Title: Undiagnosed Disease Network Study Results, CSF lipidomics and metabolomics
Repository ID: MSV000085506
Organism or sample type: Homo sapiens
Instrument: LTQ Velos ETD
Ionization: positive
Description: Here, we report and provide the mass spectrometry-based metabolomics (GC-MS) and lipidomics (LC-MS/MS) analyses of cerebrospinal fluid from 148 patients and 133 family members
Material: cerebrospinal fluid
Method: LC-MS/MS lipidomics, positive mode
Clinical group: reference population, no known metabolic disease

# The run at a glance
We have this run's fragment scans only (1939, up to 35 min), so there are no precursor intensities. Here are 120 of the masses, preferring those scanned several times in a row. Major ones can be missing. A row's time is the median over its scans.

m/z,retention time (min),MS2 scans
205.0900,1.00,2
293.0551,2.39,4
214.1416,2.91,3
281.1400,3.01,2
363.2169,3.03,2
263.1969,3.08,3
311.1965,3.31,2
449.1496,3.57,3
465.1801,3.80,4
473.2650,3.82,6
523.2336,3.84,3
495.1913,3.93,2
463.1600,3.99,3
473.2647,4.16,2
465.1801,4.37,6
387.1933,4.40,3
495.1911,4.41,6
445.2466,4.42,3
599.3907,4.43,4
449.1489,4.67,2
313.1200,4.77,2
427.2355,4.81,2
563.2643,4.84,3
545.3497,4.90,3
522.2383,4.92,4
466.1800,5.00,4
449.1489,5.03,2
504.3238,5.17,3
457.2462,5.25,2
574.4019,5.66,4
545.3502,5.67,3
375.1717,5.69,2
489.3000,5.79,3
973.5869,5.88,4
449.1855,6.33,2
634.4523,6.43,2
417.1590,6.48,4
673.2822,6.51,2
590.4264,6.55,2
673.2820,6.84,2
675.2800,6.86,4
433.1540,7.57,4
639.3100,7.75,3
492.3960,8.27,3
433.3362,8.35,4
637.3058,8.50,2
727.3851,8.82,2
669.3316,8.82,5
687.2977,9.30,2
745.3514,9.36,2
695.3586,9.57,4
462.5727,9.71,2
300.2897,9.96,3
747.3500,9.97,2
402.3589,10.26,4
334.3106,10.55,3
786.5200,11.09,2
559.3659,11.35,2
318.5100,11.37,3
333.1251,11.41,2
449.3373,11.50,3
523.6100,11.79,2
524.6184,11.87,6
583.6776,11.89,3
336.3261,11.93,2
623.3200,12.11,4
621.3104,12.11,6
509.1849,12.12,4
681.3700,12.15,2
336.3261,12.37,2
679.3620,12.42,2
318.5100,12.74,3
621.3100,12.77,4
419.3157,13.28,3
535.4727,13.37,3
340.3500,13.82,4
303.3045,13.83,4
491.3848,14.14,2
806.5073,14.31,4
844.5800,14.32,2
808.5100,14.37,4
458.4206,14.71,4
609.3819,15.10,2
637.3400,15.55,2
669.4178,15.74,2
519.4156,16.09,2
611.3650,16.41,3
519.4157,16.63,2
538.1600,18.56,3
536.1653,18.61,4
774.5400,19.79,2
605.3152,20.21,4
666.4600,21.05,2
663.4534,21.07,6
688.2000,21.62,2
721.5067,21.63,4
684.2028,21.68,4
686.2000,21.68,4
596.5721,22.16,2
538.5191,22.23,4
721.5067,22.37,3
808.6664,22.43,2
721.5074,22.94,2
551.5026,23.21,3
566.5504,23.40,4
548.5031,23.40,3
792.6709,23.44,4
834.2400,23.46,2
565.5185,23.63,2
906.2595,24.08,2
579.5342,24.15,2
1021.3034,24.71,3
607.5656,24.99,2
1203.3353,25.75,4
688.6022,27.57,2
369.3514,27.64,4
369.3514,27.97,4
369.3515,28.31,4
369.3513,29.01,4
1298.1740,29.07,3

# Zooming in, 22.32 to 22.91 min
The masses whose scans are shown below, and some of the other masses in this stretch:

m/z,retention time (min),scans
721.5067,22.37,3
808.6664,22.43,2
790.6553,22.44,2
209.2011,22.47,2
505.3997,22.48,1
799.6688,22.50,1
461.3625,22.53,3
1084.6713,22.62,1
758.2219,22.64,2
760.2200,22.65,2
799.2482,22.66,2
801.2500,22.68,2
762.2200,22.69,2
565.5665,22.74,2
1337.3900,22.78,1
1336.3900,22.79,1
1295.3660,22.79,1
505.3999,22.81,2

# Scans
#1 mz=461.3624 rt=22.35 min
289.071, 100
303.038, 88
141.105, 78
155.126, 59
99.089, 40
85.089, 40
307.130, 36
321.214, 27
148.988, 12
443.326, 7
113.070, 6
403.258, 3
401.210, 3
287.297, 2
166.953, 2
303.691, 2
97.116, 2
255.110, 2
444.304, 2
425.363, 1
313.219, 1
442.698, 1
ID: Tentative composition C29H49O4+. This scan alone may not settle the call. Much of the strong signal is not assigned to this ion.

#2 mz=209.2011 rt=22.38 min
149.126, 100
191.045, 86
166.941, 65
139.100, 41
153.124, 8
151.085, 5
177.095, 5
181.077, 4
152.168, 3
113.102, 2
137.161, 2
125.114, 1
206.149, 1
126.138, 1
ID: The ion is C13H25N2+. This scan alone may not settle the call. Much of the strong signal is not assigned to this ion.

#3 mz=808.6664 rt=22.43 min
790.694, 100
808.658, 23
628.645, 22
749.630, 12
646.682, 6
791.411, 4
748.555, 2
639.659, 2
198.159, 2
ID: The ion is C48H90NO8+. This scan alone may not settle the call. Much of the strong signal is not assigned to this ion.

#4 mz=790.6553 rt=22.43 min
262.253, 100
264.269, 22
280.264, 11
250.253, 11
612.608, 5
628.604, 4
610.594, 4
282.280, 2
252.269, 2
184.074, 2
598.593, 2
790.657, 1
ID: A weak lead: HexCer 42:3;O2, C48H89NO8, [M+H-H2O]+. Estimated probability 0.57.
Peak formulas, by exact mass: m/z 250.253 C17H32N+ | m/z 262.253 C18H32N+ | m/z 264.269 C18H34N+ | m/z 280.264 C18H34NO+ | m/z 612.608 C42H78NO+ loss of C6H10O6 | m/z 790.657 C48H88NO7+ precursor

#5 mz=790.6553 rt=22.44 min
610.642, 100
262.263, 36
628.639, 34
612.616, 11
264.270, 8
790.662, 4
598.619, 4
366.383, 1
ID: A weak lead: HexCer 42:3;O2, C48H89NO8, [M+H-H2O]+. This scan alone may not settle the call. Estimated probability 0.53.
Peak formulas, by exact mass: m/z 610.642 C44H82+• | m/z 628.639 C43H82NO+ loss of C5H6O6 | m/z 790.662 C48H88NO7+ precursor

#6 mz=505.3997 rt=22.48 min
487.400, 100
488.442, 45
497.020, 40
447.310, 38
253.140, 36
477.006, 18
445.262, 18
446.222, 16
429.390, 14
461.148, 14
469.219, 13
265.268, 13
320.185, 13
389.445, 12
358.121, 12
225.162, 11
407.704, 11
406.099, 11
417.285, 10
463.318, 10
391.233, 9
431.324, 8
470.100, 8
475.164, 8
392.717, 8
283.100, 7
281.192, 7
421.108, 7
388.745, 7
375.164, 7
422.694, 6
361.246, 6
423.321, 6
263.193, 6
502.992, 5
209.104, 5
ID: Tentative composition C30H53N2O4+. This scan alone may not settle the call.

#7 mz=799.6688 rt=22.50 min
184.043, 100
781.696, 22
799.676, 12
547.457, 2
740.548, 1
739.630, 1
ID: A weak lead: SM 41:2;O2, C46H92N2O6P, [M]+. This scan alone may not settle the call. Estimated probability 0.50.

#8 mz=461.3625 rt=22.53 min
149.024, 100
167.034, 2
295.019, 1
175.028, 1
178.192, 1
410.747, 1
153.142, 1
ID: Tentative composition C29H49O4+. Estimated probability 0.83. Class: Benzene and substituted derivatives.
Peak formulas, by exact mass: m/z 149.024 C8H5O3+

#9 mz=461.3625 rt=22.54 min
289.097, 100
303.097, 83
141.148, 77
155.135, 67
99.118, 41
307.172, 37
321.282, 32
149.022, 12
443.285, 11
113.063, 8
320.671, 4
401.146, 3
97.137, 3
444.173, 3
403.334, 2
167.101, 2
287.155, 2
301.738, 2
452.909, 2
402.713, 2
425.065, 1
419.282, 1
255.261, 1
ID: Tentative composition C29H49O4+. This scan alone may not settle the call. Much of the strong signal is not assigned to this ion.

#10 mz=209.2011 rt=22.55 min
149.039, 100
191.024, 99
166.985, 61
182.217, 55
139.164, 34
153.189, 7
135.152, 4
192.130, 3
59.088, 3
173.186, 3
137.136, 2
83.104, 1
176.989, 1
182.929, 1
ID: The ion is C13H25N2+. This scan alone may not settle the call. Much of the strong signal is not assigned to this ion.

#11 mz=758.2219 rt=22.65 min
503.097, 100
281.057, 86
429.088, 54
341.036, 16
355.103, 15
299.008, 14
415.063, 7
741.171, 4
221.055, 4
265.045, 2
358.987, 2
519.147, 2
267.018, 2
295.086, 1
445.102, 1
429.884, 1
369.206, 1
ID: Reads as siloxane background ion. This scan alone may not settle the call. Estimated probability 0.93.

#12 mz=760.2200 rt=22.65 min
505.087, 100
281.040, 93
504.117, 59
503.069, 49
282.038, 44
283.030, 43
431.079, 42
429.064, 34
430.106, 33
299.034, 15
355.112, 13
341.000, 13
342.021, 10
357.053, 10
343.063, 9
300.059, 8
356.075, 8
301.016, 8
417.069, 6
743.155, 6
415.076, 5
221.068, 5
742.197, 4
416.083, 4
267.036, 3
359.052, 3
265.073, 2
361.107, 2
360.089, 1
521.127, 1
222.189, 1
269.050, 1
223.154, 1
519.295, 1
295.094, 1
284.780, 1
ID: Reads as siloxane background ion. This scan alone may not settle the call. Estimated probability 0.93.

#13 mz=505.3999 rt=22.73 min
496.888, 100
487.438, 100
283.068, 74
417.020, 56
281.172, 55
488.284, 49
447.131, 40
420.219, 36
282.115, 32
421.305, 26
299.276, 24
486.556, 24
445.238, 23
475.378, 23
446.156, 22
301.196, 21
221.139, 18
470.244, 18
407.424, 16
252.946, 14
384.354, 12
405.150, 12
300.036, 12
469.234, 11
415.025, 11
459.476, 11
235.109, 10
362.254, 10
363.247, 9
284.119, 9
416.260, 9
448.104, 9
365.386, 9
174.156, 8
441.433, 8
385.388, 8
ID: Tentative composition C30H53N2O4+. This scan alone may not settle the call. Much of the strong signal is not assigned to this ion.

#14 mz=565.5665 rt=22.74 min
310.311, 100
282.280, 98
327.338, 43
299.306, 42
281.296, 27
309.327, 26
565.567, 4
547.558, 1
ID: Likely N-[2-(hexadecanoylamino)ethyl]octadecanamide, CCCCCCCCCCCCCCCCCC(=O)NCCNC(=O)CCCCCCCCCCCCCCC or a close isomer (C36H72N2O2, [M+H]+). Estimated probability 0.73. Class: Fatty Acyls.
Peak formulas, by exact mass: m/z 281.296 C18H37N2+ | m/z 282.280 C18H36NO+ | m/z 299.306 C18H39N2O+ | m/z 309.327 C20H41N2+ | m/z 310.311 C20H40NO+ | m/z 327.338 C20H43N2O+ | m/z 565.567 C36H73N2O2+ precursor

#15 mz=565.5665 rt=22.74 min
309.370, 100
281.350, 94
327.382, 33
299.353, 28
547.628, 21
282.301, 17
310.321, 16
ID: The ion is C36H73N2O2+. This scan alone may not settle the call. Much of the strong signal is not assigned to this ion.

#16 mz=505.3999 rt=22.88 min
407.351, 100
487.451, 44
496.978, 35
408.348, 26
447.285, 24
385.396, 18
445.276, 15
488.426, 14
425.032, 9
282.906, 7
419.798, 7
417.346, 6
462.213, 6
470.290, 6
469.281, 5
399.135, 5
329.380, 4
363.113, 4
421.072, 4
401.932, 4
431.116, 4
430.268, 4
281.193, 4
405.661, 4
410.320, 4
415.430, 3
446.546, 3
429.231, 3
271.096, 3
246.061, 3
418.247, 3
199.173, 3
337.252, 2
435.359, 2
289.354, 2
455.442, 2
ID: Tentative composition C30H53N2O4+. This scan alone may not settle the call.

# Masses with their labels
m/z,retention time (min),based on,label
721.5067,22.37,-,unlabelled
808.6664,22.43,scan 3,probably C48H90NO8+ (the spectrum may be mixed)
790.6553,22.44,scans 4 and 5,"tentatively HexCer 42:3;O2, C48H89NO8 [M+H-H2O]+"
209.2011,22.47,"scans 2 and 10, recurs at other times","probably C13H25N2+ (the spectrum may be mixed) (perhaps background, or a peak's tail)"
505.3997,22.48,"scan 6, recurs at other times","tentatively C30H53N2O4+ (perhaps background, or a peak's tail)"
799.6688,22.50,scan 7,"tentatively SM 41:2;O2, C46H92N2O6P [M]+"
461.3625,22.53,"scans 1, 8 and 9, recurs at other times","tentatively C29H49O4+ (the spectrum may be mixed) (perhaps background, or a peak's tail)"
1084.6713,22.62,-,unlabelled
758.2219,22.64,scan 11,probably a siloxane background ion
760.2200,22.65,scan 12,probably a siloxane background ion
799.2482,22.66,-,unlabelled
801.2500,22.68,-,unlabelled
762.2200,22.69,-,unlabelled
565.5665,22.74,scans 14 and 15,"likely N-[2-(hexadecanoylamino)ethyl]octadecanamide or an isomer, C36H72N2O2 [M+H]+, usually a lab contaminant"
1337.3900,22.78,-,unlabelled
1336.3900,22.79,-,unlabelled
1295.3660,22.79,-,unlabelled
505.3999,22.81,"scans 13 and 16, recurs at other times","tentatively C30H53N2O4+ (the spectrum may be mixed) (perhaps background, or a peak's tail)"